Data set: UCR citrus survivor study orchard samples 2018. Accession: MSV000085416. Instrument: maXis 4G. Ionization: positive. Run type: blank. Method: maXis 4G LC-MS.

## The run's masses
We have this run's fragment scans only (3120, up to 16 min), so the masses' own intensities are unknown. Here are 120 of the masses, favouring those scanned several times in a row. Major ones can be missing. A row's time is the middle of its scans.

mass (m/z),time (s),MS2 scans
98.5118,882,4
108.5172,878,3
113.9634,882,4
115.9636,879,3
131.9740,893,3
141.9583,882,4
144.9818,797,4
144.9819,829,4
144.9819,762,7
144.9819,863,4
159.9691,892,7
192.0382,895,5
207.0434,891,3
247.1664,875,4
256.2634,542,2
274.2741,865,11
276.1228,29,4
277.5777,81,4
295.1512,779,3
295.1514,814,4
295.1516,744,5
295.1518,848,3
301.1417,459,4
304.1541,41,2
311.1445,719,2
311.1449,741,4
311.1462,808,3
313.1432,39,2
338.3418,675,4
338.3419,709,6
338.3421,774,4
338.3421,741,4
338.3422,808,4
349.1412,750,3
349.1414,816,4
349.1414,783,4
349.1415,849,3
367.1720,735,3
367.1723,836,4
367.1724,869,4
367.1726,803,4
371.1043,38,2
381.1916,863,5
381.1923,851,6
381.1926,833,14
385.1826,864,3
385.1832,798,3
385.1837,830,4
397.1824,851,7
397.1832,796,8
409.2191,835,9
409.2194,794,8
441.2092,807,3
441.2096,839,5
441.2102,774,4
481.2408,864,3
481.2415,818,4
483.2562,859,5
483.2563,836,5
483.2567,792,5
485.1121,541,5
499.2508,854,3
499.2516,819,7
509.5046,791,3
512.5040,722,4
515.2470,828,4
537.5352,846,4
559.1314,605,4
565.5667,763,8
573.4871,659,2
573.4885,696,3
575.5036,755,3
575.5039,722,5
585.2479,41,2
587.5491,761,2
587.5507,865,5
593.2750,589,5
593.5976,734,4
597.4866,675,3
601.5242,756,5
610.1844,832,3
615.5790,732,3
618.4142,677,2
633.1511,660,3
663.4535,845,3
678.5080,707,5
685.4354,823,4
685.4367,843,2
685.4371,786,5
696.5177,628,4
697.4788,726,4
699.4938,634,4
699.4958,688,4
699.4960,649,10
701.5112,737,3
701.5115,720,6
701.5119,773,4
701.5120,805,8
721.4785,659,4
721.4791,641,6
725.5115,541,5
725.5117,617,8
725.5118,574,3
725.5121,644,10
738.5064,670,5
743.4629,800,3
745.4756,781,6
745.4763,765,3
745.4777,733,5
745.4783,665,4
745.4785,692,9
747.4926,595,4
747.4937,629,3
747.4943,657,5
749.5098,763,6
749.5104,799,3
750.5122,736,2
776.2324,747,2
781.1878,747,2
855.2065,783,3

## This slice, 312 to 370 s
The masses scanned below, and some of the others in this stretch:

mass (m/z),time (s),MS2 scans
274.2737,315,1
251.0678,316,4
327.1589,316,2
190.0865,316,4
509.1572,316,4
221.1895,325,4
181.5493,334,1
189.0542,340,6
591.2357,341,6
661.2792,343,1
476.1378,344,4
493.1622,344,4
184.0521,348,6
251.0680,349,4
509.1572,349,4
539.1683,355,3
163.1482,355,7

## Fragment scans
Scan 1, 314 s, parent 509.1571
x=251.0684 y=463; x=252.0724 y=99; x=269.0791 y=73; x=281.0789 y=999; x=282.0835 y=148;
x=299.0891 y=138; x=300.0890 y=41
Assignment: Ion C29H26NaO7+, likely [M+Na]+ of C29H26O7; structure open. This scan alone may not settle the call. (p = 0.83).
Annotated peaks:
  251.0684 C14H12NaO3+
  269.0791 C14H14NaO4+
  281.0789 C15H14NaO4+
  299.0891 C15H16NaO5+

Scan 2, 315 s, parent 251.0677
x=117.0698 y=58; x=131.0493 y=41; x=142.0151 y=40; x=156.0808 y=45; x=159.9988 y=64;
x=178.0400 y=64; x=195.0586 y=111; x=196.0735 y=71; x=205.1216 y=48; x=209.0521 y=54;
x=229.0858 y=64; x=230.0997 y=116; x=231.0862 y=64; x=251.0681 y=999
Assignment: The ion is C14H12NaO3+. This ion alone may not settle the call.

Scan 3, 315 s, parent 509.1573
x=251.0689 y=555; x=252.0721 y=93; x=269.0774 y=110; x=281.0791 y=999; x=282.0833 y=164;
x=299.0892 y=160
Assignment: Ion C29H26NaO7+, likely [M+Na]+ of C29H26O7; structure open. This scan alone may not settle the call. (p = 0.84).
Annotated peaks:
  269.0774 C14H14NaO4+
  299.0892 C15H16NaO5+

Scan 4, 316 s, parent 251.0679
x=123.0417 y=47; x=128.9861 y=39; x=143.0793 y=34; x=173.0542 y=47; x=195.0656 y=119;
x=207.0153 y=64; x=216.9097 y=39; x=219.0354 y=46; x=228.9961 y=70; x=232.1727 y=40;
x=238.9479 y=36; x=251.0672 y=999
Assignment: The ion is C14H12NaO3+. This ion alone may not settle the call.

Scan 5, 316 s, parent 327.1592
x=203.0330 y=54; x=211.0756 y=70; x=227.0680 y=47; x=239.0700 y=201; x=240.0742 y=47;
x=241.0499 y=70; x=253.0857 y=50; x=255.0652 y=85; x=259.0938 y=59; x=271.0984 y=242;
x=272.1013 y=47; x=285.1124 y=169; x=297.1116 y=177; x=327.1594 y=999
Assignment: Ion C20H23O4+, likely [M+H]+ of C20H22O4; structure open. (p = 0.99).
Candidates for C20H22O4 [M+H]+, with the chance of each:
  Dentatin, C=CC(C)(C)c1c2c(c(OC)c3ccc(=O)oc13)C=CC(C)(C)O2, p=29%
  C=CC(C)(C)c1c(OC)c2c(c3ccc(=O)oc13)OC(C)(C)C=C2, p=17%
  something else, p=54%
Annotated peaks:
  203.0330 C11H7O4+
  211.0756 C14H11O2+
  239.0700 C15H11O3+
  241.0499 C14H9O4+
  253.0857 C16H13O3+
  255.0652 C15H11O4+
  285.1124 C17H17O4+
  297.1116 C18H17O4+
  327.1594 C20H23O4+ precursor

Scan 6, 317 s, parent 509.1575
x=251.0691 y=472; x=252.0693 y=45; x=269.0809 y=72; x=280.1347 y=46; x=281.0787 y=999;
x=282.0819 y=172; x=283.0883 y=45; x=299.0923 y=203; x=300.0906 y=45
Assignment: Ion C29H26NaO7+, likely [M+Na]+ of C29H26O7; structure open. This scan alone may not settle the call. (p = 0.82).
Annotated peaks:
  269.0809 C16H13O4+
  281.0787 C15H14NaO4+
  299.0923 C17H15O5+

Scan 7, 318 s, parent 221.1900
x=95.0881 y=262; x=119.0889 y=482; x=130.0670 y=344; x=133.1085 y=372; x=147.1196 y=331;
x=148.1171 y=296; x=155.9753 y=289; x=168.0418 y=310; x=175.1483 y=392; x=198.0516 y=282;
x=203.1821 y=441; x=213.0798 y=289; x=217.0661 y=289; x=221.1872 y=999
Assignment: Mass differences fit C2H6O to 175.1483. No formula scored well. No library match.

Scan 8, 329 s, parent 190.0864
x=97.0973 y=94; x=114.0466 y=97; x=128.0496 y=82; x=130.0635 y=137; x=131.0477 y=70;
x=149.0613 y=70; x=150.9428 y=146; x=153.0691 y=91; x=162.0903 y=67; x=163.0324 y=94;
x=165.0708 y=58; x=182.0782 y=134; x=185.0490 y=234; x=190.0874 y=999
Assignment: Ion C11H12NO2+, likely [M+H]+ of C11H11NO2; structure open.

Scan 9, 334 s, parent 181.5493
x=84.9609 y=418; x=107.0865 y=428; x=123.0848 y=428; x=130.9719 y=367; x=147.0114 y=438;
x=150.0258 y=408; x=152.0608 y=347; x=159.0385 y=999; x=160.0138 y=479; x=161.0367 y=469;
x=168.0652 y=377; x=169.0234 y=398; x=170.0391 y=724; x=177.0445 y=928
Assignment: No formula scored well. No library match.

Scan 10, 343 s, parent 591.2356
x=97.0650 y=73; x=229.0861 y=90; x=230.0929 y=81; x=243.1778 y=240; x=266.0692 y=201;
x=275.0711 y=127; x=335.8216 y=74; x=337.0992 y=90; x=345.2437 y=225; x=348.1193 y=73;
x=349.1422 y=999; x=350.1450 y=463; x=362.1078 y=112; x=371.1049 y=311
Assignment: By mass alone: 97.0650 C6H9O+. No formula scored well. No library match.

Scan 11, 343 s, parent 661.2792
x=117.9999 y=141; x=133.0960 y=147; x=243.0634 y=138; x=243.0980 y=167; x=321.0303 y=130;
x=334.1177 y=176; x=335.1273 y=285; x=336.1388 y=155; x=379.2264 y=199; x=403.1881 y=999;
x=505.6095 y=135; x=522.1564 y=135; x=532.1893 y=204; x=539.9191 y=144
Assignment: Best formula C32H39F3N6O4S as [M+H]+; not identified further.
Annotated peaks:
  532.1893 C27H29F3N3O3S+

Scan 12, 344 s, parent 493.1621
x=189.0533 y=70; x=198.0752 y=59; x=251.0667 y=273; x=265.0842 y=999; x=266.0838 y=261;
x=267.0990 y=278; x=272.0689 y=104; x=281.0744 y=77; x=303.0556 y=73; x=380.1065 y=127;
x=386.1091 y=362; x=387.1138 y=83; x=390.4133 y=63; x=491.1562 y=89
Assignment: Ion C29H26NaO6+, likely [M+Na]+ of C29H26O6; structure open. This scan alone may not settle the call. (p = 0.76).
Annotated peaks:
  251.0667 C14H12NaO3+
  265.0842 C15H14NaO3+
  267.0990 C15H16NaO3+
  272.0689 C15H12O5+•

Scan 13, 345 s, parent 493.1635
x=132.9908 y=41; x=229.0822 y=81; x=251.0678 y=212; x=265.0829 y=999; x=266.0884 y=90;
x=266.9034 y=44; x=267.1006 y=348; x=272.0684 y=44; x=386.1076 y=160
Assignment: Best ion formula, uncertain: C29H26NaO6+. (p = 0.69).
Annotated peaks:
  229.0822 C12H14NaO3+
  251.0678 C14H12NaO3+
  265.0829 C15H14NaO3+
  267.1006 C17H15O3+

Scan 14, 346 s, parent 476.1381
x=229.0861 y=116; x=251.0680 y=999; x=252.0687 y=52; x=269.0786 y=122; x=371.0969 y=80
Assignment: No formula scored well. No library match.

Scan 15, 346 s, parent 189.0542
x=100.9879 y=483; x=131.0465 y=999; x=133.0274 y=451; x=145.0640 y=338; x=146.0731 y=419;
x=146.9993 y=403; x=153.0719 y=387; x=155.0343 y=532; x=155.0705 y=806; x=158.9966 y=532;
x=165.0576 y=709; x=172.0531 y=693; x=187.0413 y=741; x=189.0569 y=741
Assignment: Mass differences fit CO2 to 145.0640. No formula scored well. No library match.

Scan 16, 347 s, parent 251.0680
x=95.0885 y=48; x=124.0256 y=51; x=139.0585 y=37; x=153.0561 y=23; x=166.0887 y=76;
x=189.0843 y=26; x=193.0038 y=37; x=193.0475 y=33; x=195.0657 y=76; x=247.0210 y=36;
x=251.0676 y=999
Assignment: Best ion formula, uncertain: C14H12NaO3+. Possibly formed in the source.

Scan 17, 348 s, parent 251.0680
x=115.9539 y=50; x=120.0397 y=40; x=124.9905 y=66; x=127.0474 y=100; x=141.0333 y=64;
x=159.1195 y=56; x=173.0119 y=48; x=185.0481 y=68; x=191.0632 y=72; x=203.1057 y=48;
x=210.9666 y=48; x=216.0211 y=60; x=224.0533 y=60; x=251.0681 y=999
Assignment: Best ion formula, uncertain: C14H12NaO3+. Possibly formed in the source.

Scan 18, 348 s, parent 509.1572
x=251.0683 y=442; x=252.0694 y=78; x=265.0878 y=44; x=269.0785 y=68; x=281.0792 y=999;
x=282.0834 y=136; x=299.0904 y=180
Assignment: Ion C29H26NaO7+, likely [M+Na]+ of C29H26O7; structure open. This scan alone may not settle the call. (p = 0.86).
Annotated peaks:
  251.0683 C14H12NaO3+
  269.0785 C14H14NaO4+

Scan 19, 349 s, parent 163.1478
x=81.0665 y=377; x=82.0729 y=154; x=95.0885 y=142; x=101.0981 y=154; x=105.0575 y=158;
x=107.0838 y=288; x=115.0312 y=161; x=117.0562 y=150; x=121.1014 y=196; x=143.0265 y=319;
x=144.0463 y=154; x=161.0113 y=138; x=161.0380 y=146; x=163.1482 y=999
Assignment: Best ion formula, uncertain: C12H19+. Much of the strong signal is not assigned to this ion.

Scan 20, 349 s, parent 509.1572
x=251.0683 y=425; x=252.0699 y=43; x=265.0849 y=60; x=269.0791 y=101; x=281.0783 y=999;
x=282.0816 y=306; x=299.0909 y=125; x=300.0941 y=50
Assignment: Ion C29H26NaO7+, likely [M+Na]+ of C29H26O7; structure open. This scan alone may not settle the call. (p = 0.84).
Annotated peaks:
  251.0683 C14H12NaO3+
  265.0849 C17H13O3+
  269.0791 C14H14NaO4+
  281.0783 C15H14NaO4+
  299.0909 C17H15O5+

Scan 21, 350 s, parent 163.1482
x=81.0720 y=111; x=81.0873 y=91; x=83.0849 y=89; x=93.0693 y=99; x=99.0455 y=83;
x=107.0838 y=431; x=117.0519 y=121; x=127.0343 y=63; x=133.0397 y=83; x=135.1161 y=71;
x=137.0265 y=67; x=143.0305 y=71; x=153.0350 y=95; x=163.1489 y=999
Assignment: Best ion formula, uncertain: C12H19+.

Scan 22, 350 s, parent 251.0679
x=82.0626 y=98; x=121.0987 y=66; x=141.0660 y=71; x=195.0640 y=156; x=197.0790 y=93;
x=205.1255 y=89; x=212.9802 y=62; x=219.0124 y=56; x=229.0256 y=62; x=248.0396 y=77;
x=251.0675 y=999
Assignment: Best ion formula, uncertain: C14H12NaO3+. Possibly formed in the source.

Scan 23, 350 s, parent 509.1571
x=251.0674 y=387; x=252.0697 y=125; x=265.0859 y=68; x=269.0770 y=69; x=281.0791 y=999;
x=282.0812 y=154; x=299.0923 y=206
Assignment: Ion C29H26NaO7+, likely [M+Na]+ of C29H26O7; structure open. This scan alone may not settle the call. (p = 0.83).
Annotated peaks:
  251.0674 C14H12NaO3+
  265.0859 C17H13O3+
  269.0770 C14H14NaO4+
  299.0923 C17H15O5+

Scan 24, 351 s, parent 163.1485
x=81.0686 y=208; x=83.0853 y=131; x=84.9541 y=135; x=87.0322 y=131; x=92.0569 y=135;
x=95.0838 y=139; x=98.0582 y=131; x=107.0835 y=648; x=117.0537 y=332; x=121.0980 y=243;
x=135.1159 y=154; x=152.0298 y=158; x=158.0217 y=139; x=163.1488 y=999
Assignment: Best ion formula, uncertain: C12H19+. Much of the strong signal is not assigned to this ion.

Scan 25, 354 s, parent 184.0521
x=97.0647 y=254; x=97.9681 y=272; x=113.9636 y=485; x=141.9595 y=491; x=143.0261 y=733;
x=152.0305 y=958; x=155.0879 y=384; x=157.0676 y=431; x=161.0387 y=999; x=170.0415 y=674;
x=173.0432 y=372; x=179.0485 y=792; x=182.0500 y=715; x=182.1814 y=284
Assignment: By mass alone: 97.0647 C6H9O+. No formula scored well. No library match.

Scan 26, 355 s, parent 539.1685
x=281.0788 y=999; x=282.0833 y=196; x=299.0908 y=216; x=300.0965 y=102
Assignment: The ion is C30H28NaO8+. (p = 0.99).
Annotated peaks:
  281.0788 C15H14NaO4+
  299.0908 C17H15O5+

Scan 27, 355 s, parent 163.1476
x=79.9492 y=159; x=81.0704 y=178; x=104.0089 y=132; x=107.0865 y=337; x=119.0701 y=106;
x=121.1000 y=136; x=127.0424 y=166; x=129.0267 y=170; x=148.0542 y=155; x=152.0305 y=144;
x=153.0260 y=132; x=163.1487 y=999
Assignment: The ion is C12H19+. This scan alone may not settle the call.

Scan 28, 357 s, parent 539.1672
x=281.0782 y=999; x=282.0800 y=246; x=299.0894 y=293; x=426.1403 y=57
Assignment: The ion is C30H28NaO8+. (p = 0.99).
Annotated peaks:
  281.0782 C15H14NaO4+
  299.0894 C15H16NaO5+

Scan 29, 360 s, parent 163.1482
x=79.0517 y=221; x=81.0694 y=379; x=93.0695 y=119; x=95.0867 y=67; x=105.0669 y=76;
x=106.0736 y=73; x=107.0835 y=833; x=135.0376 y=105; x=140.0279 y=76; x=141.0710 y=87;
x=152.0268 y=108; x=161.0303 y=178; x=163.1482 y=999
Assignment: The ion is C12H19+. This scan alone may not settle the call.

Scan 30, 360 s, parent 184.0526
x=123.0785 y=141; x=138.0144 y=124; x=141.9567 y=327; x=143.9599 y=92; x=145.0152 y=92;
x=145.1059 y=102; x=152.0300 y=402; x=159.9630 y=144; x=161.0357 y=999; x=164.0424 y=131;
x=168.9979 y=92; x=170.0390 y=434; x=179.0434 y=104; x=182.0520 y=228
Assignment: No formula scored well. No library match.

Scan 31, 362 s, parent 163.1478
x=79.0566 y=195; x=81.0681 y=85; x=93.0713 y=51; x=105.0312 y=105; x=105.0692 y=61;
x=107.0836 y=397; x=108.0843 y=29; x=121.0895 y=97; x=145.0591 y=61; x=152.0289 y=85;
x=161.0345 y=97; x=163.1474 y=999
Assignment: Best ion formula, uncertain: C12H19+.

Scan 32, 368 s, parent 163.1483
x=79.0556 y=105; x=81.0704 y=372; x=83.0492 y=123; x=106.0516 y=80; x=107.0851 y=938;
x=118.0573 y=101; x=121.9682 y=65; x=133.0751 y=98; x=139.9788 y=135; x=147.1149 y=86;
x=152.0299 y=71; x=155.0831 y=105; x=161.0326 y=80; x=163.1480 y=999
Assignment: The ion is C12H19+. This scan alone may not settle the call. (p = 0.98).
Annotated peaks:
  81.0704 C6H9+
  107.0851 C8H11+
  163.1480 C12H19+ precursor

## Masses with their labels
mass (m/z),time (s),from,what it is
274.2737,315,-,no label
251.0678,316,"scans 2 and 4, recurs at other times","probably C14H12NaO3+ (perhaps background, or a peak's tail)"
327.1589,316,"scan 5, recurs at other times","probably C20H22O4 [M+H]+ (perhaps background, or a peak's tail)"
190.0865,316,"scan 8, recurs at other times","probably C11H11NO2 [M+H]+ (perhaps background, or a peak's tail)"
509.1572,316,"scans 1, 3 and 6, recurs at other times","probably C29H26O7 [M+Na]+ (perhaps background, or a peak's tail)"
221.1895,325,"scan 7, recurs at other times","no label (perhaps background, or a peak's tail)"
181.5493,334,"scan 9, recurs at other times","no label (perhaps background, or a peak's tail)"
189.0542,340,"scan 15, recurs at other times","no label (perhaps background, or a peak's tail)"
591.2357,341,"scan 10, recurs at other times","no label (perhaps background, or a peak's tail)"
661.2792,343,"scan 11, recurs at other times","probably C32H39F3N6O4S [M+H]+ (perhaps background, or a peak's tail)"
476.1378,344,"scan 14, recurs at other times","no label (perhaps background, or a peak's tail)"
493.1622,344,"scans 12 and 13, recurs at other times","probably C29H26O6 [M+Na]+ (perhaps background, or a peak's tail)"
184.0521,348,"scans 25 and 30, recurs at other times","no label (perhaps background, or a peak's tail)"
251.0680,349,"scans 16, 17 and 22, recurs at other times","tentatively C14H12NaO3+ (perhaps background, or a peak's tail)"
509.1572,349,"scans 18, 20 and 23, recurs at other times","probably C29H26O7 [M+Na]+ (perhaps background, or a peak's tail)"
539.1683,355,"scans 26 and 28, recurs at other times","C30H28NaO8+ (perhaps background, or a peak's tail)"
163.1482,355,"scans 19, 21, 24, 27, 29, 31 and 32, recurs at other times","tentatively C12H19+ (the spectrum may be mixed) (perhaps background, or a peak's tail)"